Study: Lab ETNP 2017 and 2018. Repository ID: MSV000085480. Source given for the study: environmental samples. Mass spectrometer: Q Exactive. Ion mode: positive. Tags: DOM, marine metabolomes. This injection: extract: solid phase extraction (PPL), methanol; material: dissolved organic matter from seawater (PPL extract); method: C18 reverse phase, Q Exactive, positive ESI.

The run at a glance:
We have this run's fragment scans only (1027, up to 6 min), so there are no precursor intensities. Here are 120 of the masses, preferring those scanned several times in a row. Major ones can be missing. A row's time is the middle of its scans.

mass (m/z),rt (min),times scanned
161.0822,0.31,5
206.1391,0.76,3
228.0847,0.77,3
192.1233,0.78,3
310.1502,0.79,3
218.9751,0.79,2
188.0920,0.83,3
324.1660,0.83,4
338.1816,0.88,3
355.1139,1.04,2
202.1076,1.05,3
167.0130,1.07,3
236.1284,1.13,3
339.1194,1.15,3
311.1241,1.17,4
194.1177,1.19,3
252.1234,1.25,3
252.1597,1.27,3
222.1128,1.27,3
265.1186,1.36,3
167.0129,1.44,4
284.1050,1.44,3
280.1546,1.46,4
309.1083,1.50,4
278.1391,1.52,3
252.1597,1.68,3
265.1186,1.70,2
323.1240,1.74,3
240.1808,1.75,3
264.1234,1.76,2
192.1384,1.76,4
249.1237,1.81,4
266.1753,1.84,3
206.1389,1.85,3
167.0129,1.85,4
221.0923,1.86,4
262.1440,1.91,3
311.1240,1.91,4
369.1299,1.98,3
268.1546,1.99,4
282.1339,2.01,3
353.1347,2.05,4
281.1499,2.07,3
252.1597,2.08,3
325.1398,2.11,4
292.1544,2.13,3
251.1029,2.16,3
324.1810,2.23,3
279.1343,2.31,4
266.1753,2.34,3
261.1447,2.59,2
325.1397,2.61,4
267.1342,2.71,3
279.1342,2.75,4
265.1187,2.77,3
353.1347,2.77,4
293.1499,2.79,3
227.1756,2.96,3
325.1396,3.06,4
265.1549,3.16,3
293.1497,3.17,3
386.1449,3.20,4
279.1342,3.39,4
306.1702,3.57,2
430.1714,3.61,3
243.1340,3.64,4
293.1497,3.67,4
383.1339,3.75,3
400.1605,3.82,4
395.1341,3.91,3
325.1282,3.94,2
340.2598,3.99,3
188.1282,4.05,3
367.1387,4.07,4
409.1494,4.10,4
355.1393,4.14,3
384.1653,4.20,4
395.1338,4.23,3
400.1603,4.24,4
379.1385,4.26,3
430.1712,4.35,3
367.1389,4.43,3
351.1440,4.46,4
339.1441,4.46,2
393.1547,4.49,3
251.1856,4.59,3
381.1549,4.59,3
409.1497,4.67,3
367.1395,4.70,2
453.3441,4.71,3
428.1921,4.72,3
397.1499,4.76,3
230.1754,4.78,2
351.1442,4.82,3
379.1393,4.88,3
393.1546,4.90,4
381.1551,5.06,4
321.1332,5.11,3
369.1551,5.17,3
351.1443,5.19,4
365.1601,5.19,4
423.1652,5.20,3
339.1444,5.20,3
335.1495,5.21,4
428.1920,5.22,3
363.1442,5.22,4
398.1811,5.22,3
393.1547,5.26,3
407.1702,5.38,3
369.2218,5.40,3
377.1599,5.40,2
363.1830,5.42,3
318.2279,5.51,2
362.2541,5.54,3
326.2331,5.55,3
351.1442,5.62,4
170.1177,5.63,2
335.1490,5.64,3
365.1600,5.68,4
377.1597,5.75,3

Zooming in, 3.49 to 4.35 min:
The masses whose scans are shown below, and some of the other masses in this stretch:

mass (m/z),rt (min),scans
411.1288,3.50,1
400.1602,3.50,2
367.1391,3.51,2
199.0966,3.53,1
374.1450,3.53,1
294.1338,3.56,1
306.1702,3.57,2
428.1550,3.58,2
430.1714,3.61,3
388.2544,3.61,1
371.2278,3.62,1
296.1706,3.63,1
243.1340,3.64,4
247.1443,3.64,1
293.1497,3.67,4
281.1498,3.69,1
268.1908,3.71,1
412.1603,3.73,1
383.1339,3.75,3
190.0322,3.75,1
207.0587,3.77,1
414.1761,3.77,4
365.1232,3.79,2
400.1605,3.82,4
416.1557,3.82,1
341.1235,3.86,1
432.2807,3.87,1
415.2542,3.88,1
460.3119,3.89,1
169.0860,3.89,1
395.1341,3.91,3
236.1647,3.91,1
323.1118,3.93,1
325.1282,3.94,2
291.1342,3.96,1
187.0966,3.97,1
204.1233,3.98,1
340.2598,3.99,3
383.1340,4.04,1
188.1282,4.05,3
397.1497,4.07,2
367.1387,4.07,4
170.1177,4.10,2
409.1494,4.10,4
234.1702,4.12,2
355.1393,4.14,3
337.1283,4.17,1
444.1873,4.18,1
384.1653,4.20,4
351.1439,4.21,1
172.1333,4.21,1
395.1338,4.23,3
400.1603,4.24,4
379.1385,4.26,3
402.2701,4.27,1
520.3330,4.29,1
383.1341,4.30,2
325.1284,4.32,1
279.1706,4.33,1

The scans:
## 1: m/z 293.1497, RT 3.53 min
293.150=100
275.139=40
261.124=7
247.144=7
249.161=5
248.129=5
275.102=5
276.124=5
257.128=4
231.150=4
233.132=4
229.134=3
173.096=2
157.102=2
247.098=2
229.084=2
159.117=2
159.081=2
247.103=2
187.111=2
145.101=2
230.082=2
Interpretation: The ion is C15H21N2O4+.
Peak formulas, by exact mass:
- m/z 293.150 C15H21N2O4+ precursor
- m/z 276.124 C15H18NO4+ (loss of NH3)
- m/z 275.139 C15H19N2O3+ (loss of H2O)
- m/z 261.124 C14H17N2O3+ (loss of CH4O)
- m/z 257.128 C15H17N2O2+ (loss of 2 H2O)
- m/z 249.161 C14H21N2O2+ (loss of CO2)
- m/z 248.129 C14H18NO3+ (loss of CH3NO)
- m/z 247.144 C14H19N2O2+ (loss of CH2O2)
- m/z 231.150 C14H19N2O+ (loss of CH2O3)
- m/z 230.082 C13H12NO3+
- m/z 229.134 C14H17N2O+ (loss of CH2O2 + H2O)
- m/z 173.096 C12H13O+
- m/z 159.117 C12H15+
- m/z 159.081 C11H11O+
- m/z 157.102 C12H13+
- m/z 145.101 C11H13+

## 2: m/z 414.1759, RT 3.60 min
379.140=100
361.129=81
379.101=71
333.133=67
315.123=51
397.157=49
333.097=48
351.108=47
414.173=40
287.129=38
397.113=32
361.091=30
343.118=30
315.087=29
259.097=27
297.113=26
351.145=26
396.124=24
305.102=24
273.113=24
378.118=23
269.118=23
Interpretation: Ion C19H28NO9+, likely [M+NH4]+ of C19H24O9; structure open.
Peak formulas, by exact mass:
- m/z 414.173 C19H28NO9+ precursor
- m/z 379.140 C19H23O8+ (loss of H2O + NH3)
- m/z 361.129 C19H21O7+ (loss of 2 H2O + NH3)
- m/z 351.145 C18H23O7+ (loss of CH5NO2)
- m/z 351.108 C17H19O8+
- m/z 343.118 C19H19O6+
- m/z 333.133 C18H21O6+
- m/z 333.097 C17H17O7+
- m/z 315.123 C18H19O5+
- m/z 315.087 C17H15O6+
- m/z 305.102 C16H17O6+
- m/z 297.113 C18H17O4+
- m/z 287.129 C17H19O4+
- m/z 273.113 C16H17O4+
- m/z 269.118 C17H17O3+

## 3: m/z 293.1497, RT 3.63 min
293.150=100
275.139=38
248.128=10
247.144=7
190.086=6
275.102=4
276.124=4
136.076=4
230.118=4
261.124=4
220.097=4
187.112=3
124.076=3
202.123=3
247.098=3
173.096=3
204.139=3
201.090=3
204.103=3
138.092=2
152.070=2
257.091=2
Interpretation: Ion C15H21N2O4+, likely [M+H]+ of C15H20N2O4; structure open.
Peak formulas, by exact mass:
- m/z 293.150 C15H21N2O4+ precursor
- m/z 276.124 C15H18NO4+ (loss of NH3)
- m/z 275.139 C15H19N2O3+ (loss of H2O)
- m/z 261.124 C14H17N2O3+ (loss of CH4O)
- m/z 248.128 C14H18NO3+ (loss of CH3NO)
- m/z 247.144 C14H19N2O2+ (loss of CH2O2)
- m/z 230.118 C14H16NO2+ (loss of CH5NO2)
- m/z 220.097 C12H14NO3+ (loss of C3H7NO)
- m/z 204.139 C13H18NO+ (loss of C2H3NO3)
- m/z 204.103 C12H14NO2+ (loss of C3H7NO2)
- m/z 202.123 C13H16NO+ (loss of C2H5NO3)
- m/z 190.086 C11H12NO2+
- m/z 187.112 C13H15O+
- m/z 173.096 C12H13O+
- m/z 152.070 C8H10NO2+
- m/z 138.092 C8H12NO+
- m/z 136.076 C8H10NO+
- m/z 124.076 C7H10NO+

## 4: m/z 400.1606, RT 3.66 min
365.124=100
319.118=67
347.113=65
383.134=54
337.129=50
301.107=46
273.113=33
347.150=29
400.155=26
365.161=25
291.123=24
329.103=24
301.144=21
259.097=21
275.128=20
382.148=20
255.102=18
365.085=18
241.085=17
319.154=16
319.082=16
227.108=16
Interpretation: The ion is C18H26NO9+.
Peak formulas, by exact mass:
- m/z 383.134 C18H23O9+ (loss of NH3)
- m/z 365.124 C18H21O8+ (loss of H2O + NH3)
- m/z 347.113 C18H19O7+ (loss of 2 H2O + NH3)
- m/z 337.129 C17H21O7+ (loss of CH5NO2)
- m/z 329.103 C18H17O6+
- m/z 319.118 C17H19O6+
- m/z 319.082 C16H15O7+
- m/z 301.107 C17H17O5+
- m/z 291.123 C16H19O5+
- m/z 275.128 C16H19O4+
- m/z 273.113 C16H17O4+
- m/z 259.097 C15H15O4+
- m/z 255.102 C16H15O3+
- m/z 241.085 C15H13O3+

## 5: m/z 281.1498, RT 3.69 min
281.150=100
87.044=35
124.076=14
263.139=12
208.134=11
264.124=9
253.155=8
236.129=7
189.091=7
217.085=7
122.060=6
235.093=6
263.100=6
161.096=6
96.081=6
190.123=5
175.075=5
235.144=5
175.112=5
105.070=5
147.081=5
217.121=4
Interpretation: Tentative composition C14H21N2O4+.
Peak formulas, by exact mass:
- m/z 281.150 C14H21N2O4+ precursor
- m/z 264.124 C14H18NO4+ (loss of NH3)
- m/z 263.139 C14H19N2O3+ (loss of H2O)
- m/z 253.155 C13H21N2O3+ (loss of CO)
- m/z 236.129 C13H18NO3+ (loss of CH3NO)
- m/z 235.144 C13H19N2O2+ (loss of CH2O2)
- m/z 217.085 C13H13O3+
- m/z 208.134 C12H18NO2+ (loss of C2H3NO2)
- m/z 190.123 C12H16NO+ (loss of C2H5NO3)
- m/z 189.091 C12H13O2+ (loss of C2H8N2O2)
- m/z 175.112 C12H15O+
- m/z 175.075 C11H11O2+
- m/z 161.096 C11H13O+
- m/z 147.081 C10H11O+
- m/z 124.076 C7H10NO+
- m/z 122.060 C7H8NO+
- m/z 105.070 C8H9+
- m/z 96.081 C6H10N+
- m/z 87.044 C4H7O2+

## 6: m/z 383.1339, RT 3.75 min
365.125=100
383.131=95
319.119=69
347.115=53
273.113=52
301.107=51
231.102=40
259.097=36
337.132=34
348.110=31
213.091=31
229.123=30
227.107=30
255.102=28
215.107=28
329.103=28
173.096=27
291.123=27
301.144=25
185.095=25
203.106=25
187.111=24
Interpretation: Neutral losses: 3 H2O to 329.103, CH2O2 + H2O to 319.119.

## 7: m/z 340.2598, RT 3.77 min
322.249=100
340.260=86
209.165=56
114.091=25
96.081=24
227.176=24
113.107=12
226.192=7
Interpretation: [M+H]+ of C18H33N3O3, probably O=C1CCCCCNC(=O)CCCCCNC(=O)CCCCCN1. Class: Lactams.
Peak formulas, by exact mass:
- m/z 340.260 C18H34N3O3+ precursor
- m/z 322.249 C18H32N3O2+ (loss of H2O)
- m/z 227.176 C12H23N2O2+
- m/z 226.192 C12H24N3O+
- m/z 209.165 C12H21N2O+
- m/z 114.091 C6H12NO+
- m/z 113.107 C6H13N2+
- m/z 96.081 C6H10N+
Ranked candidates for C18H33N3O3 [M+H]+:
- 75% O=C1CCCCCNC(=O)CCCCCNC(=O)CCCCCN1
- 25% something else

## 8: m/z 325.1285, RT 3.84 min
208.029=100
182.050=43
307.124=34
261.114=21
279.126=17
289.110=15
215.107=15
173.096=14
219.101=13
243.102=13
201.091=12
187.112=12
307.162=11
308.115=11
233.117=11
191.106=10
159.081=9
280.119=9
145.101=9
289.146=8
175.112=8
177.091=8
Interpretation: Ion C16H21O7+, likely [M+H]+ of C16H20O7; structure open.

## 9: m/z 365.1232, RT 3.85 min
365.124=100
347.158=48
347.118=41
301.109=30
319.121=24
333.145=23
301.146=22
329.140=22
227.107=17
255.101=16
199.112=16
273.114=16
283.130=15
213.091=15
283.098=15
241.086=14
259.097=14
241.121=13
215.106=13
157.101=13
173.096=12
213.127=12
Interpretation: Tentative composition C18H21O8+.
Peak formulas, by exact mass:
- m/z 365.124 C18H21O8+ precursor
- m/z 283.098 C17H15O4+
- m/z 259.097 C15H15O4+
- m/z 255.101 C16H15O3+
- m/z 241.086 C15H13O3+
- m/z 227.107 C15H15O2+
- m/z 215.106 C14H15O2+
- m/z 213.091 C14H13O2+
- m/z 199.112 C14H15O+
- m/z 173.096 C12H13O+
- m/z 157.101 C12H13+

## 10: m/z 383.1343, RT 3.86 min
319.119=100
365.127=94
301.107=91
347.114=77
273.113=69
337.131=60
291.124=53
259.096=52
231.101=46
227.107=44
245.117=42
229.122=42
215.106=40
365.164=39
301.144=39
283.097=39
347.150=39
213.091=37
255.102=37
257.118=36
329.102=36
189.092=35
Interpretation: Neutral losses: 2 H2O to 347.114, 3 H2O to 329.102, CH2O2 + H2O to 319.119.

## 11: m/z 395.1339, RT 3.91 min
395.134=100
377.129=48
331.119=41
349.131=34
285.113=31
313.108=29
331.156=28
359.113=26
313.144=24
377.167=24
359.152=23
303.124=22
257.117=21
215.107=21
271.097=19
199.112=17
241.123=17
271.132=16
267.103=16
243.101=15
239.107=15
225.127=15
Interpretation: Ion C19H23O9+, likely [M+H]+ of C19H22O9; structure open.
Peak formulas, by exact mass:
- m/z 395.134 C19H23O9+ precursor
- m/z 359.113 C19H19O7+ (loss of 2 H2O)
- m/z 313.108 C18H17O5+
- m/z 303.124 C17H19O5+ (loss of C2H4O4)
- m/z 285.113 C17H17O4+
- m/z 271.132 C17H19O3+
- m/z 271.097 C16H15O4+
- m/z 267.103 C17H15O3+
- m/z 257.117 C16H17O3+
- m/z 243.101 C15H15O3+
- m/z 241.123 C16H17O2+
- m/z 239.107 C16H15O2+
- m/z 225.127 C16H17O+
- m/z 215.107 C14H15O2+
- m/z 199.112 C14H15O+

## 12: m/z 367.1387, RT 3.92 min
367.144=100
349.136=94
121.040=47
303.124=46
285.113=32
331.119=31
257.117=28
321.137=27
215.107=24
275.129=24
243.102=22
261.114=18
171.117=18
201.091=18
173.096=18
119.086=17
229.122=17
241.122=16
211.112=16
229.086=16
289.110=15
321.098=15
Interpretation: Neutral losses: C2H6O to 321.098. Fragments with one fitting formula: 171.117 C13H15+, 119.086 C9H11+.

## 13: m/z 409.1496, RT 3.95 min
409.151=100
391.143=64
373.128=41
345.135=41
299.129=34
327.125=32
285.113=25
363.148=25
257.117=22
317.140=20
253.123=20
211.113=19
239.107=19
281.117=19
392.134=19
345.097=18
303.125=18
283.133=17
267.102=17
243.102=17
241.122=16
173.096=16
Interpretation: The ion is C20H25O9+.
Peak formulas, by exact mass:
- m/z 409.151 C20H25O9+ precursor
- m/z 373.128 C20H21O7+ (loss of 2 H2O)
- m/z 345.097 C18H17O7+
- m/z 299.129 C18H19O4+
- m/z 285.113 C17H17O4+
- m/z 283.133 C18H19O3+
- m/z 281.117 C18H17O3+
- m/z 267.102 C17H15O3+
- m/z 257.117 C16H17O3+
- m/z 253.123 C17H17O2+
- m/z 243.102 C15H15O3+
- m/z 241.122 C16H17O2+
- m/z 239.107 C16H15O2+
- m/z 211.113 C15H15O+
- m/z 173.096 C12H13O+

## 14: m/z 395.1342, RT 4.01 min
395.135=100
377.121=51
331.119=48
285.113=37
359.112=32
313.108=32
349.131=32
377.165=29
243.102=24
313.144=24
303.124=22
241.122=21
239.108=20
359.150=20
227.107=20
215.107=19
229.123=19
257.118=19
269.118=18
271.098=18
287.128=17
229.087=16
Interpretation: Ion C19H23O9+, likely [M+H]+ of C19H22O9; structure open.
Peak formulas, by exact mass:
- m/z 395.135 C19H23O9+ precursor
- m/z 313.108 C18H17O5+
- m/z 303.124 C17H19O5+ (loss of C2H4O4)
- m/z 287.128 C17H19O4+
- m/z 285.113 C17H17O4+
- m/z 269.118 C17H17O3+
- m/z 257.118 C16H17O3+
- m/z 243.102 C15H15O3+
- m/z 241.122 C16H17O2+
- m/z 239.108 C16H15O2+
- m/z 229.123 C15H17O2+
- m/z 229.087 C14H13O3+
- m/z 227.107 C15H15O2+
- m/z 215.107 C14H15O2+

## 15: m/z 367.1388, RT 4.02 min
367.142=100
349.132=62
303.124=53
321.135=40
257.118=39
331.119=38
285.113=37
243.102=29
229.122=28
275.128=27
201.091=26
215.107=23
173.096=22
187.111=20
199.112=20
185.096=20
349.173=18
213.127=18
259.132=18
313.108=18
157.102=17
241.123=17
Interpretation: Neutral losses: 3 H2O to 313.108, CH2O2 + H2O to 303.124. Fragments with one fitting formula: 157.102 C12H13+.

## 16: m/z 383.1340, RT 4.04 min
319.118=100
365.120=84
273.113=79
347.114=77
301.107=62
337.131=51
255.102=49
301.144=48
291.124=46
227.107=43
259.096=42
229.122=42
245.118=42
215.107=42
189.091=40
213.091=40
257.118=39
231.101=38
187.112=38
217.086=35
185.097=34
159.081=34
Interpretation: Neutral losses: CH2O2 + H2O to 319.118.

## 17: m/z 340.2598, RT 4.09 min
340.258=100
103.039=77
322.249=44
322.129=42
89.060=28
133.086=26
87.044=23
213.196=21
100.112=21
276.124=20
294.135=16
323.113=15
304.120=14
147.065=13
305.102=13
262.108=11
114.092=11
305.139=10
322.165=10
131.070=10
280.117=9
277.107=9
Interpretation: Tentative composition C18H34N3O3+.
Peak formulas, by exact mass:
- m/z 340.258 C18H34N3O3+ precursor
- m/z 322.249 C18H32N3O2+ (loss of H2O)
- m/z 213.196 C12H25N2O+
- m/z 131.070 C6H11O3+
- m/z 114.092 C6H12NO+
- m/z 103.039 C4H7O3+
- m/z 100.112 C6H14N+
- m/z 87.044 C4H7O2+

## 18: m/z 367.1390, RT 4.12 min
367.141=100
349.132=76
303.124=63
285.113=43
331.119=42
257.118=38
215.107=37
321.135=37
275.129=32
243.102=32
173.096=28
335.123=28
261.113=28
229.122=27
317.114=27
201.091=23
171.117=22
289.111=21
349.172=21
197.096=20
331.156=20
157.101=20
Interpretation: Ion C18H23O8+, likely [M+H]+ of C18H22O8; structure open.
Peak formulas, by exact mass:
- m/z 367.141 C18H23O8+ precursor
- m/z 303.124 C17H19O5+ (loss of CH2O2 + H2O)
- m/z 285.113 C17H17O4+
- m/z 275.129 C16H19O4+ (loss of C2H4O4)
- m/z 261.113 C15H17O4+
- m/z 257.118 C16H17O3+
- m/z 243.102 C15H15O3+
- m/z 229.122 C15H17O2+
- m/z 215.107 C14H15O2+
- m/z 201.091 C13H13O2+
- m/z 197.096 C14H13O+
- m/z 173.096 C12H13O+
- m/z 171.117 C13H15+
- m/z 157.101 C12H13+

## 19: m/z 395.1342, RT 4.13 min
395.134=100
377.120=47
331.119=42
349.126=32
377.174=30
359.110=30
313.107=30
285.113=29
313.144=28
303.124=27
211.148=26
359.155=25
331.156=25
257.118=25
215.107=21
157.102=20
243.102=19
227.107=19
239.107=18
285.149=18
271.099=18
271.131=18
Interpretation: Ion C19H23O9+, likely [M+H]+ of C19H22O9; structure open.
Peak formulas, by exact mass:
- m/z 395.134 C19H23O9+ precursor
- m/z 331.119 C18H19O6+ (loss of CH2O2 + H2O)
- m/z 313.107 C18H17O5+
- m/z 285.113 C17H17O4+
- m/z 257.118 C16H17O3+
- m/z 243.102 C15H15O3+
- m/z 239.107 C16H15O2+
- m/z 227.107 C15H15O2+
- m/z 215.107 C14H15O2+
- m/z 211.148 C16H19+
- m/z 157.102 C12H13+

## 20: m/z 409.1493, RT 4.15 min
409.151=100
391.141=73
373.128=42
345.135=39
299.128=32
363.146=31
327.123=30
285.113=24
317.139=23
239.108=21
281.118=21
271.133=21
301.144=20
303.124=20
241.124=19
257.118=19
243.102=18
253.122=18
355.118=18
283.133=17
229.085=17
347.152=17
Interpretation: The ion is C20H25O9+.
Peak formulas, by exact mass:
- m/z 409.151 C20H25O9+ precursor
- m/z 373.128 C20H21O7+ (loss of 2 H2O)
- m/z 355.118 C20H19O6+ (loss of 3 H2O)
- m/z 327.123 C19H19O5+
- m/z 317.139 C18H21O5+ (loss of C2H4O4)
- m/z 303.124 C17H19O5+
- m/z 301.144 C18H21O4+
- m/z 299.128 C18H19O4+
- m/z 285.113 C17H17O4+
- m/z 283.133 C18H19O3+
- m/z 281.118 C18H17O3+
- m/z 271.133 C17H19O3+
- m/z 257.118 C16H17O3+
- m/z 253.122 C17H17O2+
- m/z 243.102 C15H15O3+
- m/z 239.108 C16H15O2+

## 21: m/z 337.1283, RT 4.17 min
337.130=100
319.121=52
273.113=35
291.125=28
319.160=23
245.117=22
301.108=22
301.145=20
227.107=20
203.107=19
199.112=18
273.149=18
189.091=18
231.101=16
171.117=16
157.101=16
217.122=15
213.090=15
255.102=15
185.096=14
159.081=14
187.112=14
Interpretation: Tentative composition C17H21O7+.
Peak formulas, by exact mass:
- m/z 337.130 C17H21O7+ precursor
- m/z 273.113 C16H17O4+ (loss of CH2O2 + H2O)
- m/z 255.102 C16H15O3+
- m/z 245.117 C15H17O3+ (loss of C2H4O4)
- m/z 227.107 C15H15O2+
- m/z 217.122 C14H17O2+
- m/z 213.090 C14H13O2+
- m/z 203.107 C13H15O2+
- m/z 199.112 C14H15O+
- m/z 189.091 C12H13O2+
- m/z 187.112 C13H15O+
- m/z 185.096 C13H13O+
- m/z 171.117 C13H15+
- m/z 159.081 C11H11O+
- m/z 157.101 C12H13+

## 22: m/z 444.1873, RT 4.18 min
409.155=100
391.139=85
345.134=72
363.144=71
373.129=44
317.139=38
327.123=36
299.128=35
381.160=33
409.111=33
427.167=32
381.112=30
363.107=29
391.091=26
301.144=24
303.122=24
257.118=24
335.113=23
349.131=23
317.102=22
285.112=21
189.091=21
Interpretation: Ion C20H30NO10+, likely [M+NH4]+ of C20H26O10; structure open.
Peak formulas, by exact mass:
- m/z 391.139 C20H23O8+ (loss of 2 H2O + NH3)
- m/z 373.129 C20H21O7+
- m/z 363.144 C19H23O7+
- m/z 345.134 C19H21O6+
- m/z 335.113 C17H19O7+
- m/z 327.123 C19H19O5+
- m/z 317.139 C18H21O5+
- m/z 317.102 C17H17O6+
- m/z 303.122 C17H19O5+
- m/z 301.144 C18H21O4+
- m/z 299.128 C18H19O4+
- m/z 285.112 C17H17O4+
- m/z 189.091 C12H13O2+

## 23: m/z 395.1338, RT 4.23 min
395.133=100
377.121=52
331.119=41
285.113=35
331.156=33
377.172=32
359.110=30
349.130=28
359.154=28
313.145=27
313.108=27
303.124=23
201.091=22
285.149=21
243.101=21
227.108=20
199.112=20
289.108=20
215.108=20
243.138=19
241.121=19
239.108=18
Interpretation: Ion C19H23O9+, likely [M+H]+ of C19H22O9; structure open.
Peak formulas, by exact mass:
- m/z 395.133 C19H23O9+ precursor
- m/z 331.119 C18H19O6+ (loss of CH2O2 + H2O)
- m/z 313.108 C18H17O5+
- m/z 303.124 C17H19O5+ (loss of C2H4O4)
- m/z 289.108 C16H17O5+
- m/z 285.113 C17H17O4+
- m/z 243.138 C16H19O2+
- m/z 243.101 C15H15O3+
- m/z 239.108 C16H15O2+
- m/z 227.108 C15H15O2+
- m/z 215.108 C14H15O2+
- m/z 201.091 C13H13O2+
- m/z 199.112 C14H15O+

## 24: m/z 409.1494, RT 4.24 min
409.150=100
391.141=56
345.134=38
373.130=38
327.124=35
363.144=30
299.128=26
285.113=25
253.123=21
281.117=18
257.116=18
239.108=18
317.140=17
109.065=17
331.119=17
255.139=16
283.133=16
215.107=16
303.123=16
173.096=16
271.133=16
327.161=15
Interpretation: Elutes with scan 22, and together they fit one molecule, C20H26O10, as [M+NH4]+ there and [M+H-H2O]+ here. So this ion is probably C20H25O9+.
Peak formulas, by exact mass:
- m/z 409.150 C20H25O9+ precursor
- m/z 373.130 C20H21O7+ (loss of 2 H2O)
- m/z 363.144 C19H23O7+ (loss of CH2O2)
- m/z 345.134 C19H21O6+ (loss of CH2O2 + H2O)
- m/z 327.124 C19H19O5+
- m/z 303.123 C17H19O5+
- m/z 299.128 C18H19O4+
- m/z 285.113 C17H17O4+
- m/z 283.133 C18H19O3+
- m/z 281.117 C18H17O3+
- m/z 271.133 C17H19O3+
- m/z 255.139 C17H19O2+
- m/z 253.123 C17H17O2+
- m/z 239.108 C16H15O2+
- m/z 215.107 C14H15O2+
- m/z 173.096 C12H13O+
- m/z 109.065 C7H9O+

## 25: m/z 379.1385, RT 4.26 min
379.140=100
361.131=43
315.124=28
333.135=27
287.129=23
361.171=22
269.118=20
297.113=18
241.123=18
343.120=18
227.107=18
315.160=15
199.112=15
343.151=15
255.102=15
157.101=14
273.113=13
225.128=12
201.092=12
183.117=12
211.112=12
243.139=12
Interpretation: The ion is C19H23O8+.
Peak formulas, by exact mass:
- m/z 379.140 C19H23O8+ precursor
- m/z 315.124 C18H19O5+ (loss of CH2O2 + H2O)
- m/z 297.113 C18H17O4+
- m/z 287.129 C17H19O4+ (loss of C2H4O4)
- m/z 273.113 C16H17O4+
- m/z 269.118 C17H17O3+
- m/z 255.102 C16H15O3+
- m/z 243.139 C16H19O2+
- m/z 241.123 C16H17O2+
- m/z 227.107 C15H15O2+
- m/z 225.128 C16H17O+
- m/z 211.112 C15H15O+
- m/z 201.092 C13H13O2+
- m/z 199.112 C14H15O+
- m/z 183.117 C14H15+
- m/z 157.101 C12H13+

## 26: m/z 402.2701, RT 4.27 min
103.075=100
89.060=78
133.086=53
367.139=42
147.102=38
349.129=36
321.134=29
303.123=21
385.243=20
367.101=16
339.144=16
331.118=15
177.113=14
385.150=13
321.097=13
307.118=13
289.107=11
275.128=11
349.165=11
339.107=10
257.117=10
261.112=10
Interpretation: [M+NH4]+ of C17H36O9; a weak lead is COCCOCCOCCOCCOCCOCCOCCOCCO or something close to it.
Peak formulas, by exact mass:
- m/z 385.243 C17H37O9+ (loss of NH3)
- m/z 177.113 C8H17O4+
- m/z 147.102 C7H15O3+
- m/z 133.086 C6H13O3+
- m/z 103.075 C5H11O2+
- m/z 89.060 C4H9O2+
Ranked candidates for C17H36O9 [M+NH4]+:
- 35% COCCOCCOCCOCCOCCOCCOCCOCCO
- 65% something else

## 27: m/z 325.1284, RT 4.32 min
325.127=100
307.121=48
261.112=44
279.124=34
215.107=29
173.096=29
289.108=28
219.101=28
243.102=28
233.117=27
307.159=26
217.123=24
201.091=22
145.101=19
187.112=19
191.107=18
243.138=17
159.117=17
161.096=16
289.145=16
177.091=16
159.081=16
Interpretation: Ion C16H21O7+, likely [M+H]+ of C16H20O7; structure open.
Peak formulas, by exact mass:
- m/z 325.127 C16H21O7+ precursor
- m/z 289.108 C16H17O5+ (loss of 2 H2O)
- m/z 279.124 C15H19O5+ (loss of CH2O2)
- m/z 261.112 C15H17O4+ (loss of CH2O2 + H2O)
- m/z 243.102 C15H15O3+
- m/z 233.117 C14H17O3+ (loss of C2H4O4)
- m/z 219.101 C13H15O3+
- m/z 217.123 C14H17O2+
- m/z 215.107 C14H15O2+
- m/z 201.091 C13H13O2+
- m/z 191.107 C12H15O2+
- m/z 187.112 C13H15O+
- m/z 177.091 C11H13O2+
- m/z 173.096 C12H13O+
- m/z 161.096 C11H13O+
- m/z 159.117 C12H15+
- m/z 159.081 C11H11O+
- m/z 145.101 C11H13+

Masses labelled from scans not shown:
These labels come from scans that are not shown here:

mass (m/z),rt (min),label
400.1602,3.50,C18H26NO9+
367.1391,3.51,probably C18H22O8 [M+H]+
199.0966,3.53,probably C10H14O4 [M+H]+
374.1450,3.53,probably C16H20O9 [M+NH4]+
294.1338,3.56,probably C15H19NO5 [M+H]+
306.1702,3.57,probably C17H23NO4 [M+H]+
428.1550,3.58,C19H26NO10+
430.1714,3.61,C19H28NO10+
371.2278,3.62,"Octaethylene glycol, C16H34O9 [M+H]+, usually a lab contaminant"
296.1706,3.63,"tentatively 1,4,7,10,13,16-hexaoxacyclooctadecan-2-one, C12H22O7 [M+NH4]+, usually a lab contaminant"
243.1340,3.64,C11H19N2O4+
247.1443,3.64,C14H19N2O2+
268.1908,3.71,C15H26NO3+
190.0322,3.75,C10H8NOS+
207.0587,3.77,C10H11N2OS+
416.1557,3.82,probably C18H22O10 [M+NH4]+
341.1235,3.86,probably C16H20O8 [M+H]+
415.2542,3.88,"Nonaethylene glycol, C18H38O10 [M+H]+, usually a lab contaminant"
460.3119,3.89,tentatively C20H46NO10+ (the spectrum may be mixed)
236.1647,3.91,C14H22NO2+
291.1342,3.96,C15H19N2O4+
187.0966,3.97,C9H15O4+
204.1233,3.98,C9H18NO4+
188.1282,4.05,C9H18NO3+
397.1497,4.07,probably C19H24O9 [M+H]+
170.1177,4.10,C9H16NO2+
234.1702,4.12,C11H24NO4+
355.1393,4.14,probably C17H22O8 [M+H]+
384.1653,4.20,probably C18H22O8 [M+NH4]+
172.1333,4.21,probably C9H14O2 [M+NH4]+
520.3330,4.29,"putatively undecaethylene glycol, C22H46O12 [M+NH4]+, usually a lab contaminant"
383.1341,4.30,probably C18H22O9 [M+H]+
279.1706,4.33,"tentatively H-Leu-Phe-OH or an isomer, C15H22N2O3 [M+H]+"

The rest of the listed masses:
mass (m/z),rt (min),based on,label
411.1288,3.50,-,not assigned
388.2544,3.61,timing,"probably [M+NH4]+ of the molecule that gives 371.2278 (Octaethylene glycol), usually a lab contaminant"
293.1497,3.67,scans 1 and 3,probably C15H20N2O4 [M+H]+
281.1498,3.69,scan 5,tentatively C14H21N2O4+
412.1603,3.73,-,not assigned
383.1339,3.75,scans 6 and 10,not assigned
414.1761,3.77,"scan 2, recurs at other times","probably C19H24O9 [M+NH4]+ (perhaps background, or a peak's tail)"
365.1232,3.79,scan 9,tentatively C18H21O8+
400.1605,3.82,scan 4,C18H26NO9+
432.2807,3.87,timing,"probably [M+NH4]+ of the molecule that gives 415.2542 (Nonaethylene glycol), usually a lab contaminant"
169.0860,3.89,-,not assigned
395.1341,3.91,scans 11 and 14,probably C19H22O9 [M+H]+
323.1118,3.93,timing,probably [M+H-H2O]+ of the molecule that gives 341.1235 (C16H20O8)
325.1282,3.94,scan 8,probably C16H20O7 [M+H]+
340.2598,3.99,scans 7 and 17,"likely O=C1CCCCCNC(=O)CCCCCNC(=O)CCCCCN1, C18H33N3O3 [M+H]+, usually a lab contaminant"
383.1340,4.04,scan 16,not assigned
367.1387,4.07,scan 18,probably C18H22O8 [M+H]+
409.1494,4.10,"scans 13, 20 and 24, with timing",probably [M+H-H2O]+ of the molecule that gives 444.1873 (C20H26O10)
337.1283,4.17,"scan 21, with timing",probably [M+H-H2O]+ of the molecule that gives 355.1393 (C17H22O8)
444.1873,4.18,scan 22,probably C20H26O10 [M+NH4]+
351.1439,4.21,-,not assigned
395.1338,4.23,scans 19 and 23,probably C19H22O9 [M+H]+
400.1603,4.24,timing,probably [M+NH4]+ of the molecule that gives 383.1341 (C18H22O9)
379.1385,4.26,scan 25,C19H23O8+
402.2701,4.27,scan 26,"tentatively COCCOCCOCCOCCOCCOCCOCCOCCO or an isomer, C17H36O9 [M+NH4]+, usually a lab contaminant"
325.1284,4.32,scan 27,probably C16H20O7 [M+H]+

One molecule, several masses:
- At 3.62 min, 2 masses probably come from one molecule, Octaethylene glycol (C16H34O9), usually a lab contaminant: 371.2278 [M+H]+ and 388.2544 [M+NH4]+.
- At 3.86 min, 2 masses probably come from one molecule, C16H20O8: 341.1235 [M+H]+ and 323.1118 [M+H-H2O]+.
- At 3.88 min, 2 masses probably come from one molecule, Nonaethylene glycol (C18H38O10), usually a lab contaminant: 415.2542 [M+H]+ and 432.2807 [M+NH4]+.
- At 4.14 min, 2 masses probably come from one molecule, C17H22O8: 355.1393 [M+H]+ and 337.1283 [M+H-H2O]+.
- At 4.18 min, 2 masses probably come from one molecule, C20H26O10: 444.1873 [M+NH4]+ and 409.1494 [M+H-H2O]+.
- At 4.30 min, 2 masses probably come from one molecule, C18H22O9: 383.1341 [M+H]+ and 400.1603 [M+NH4]+.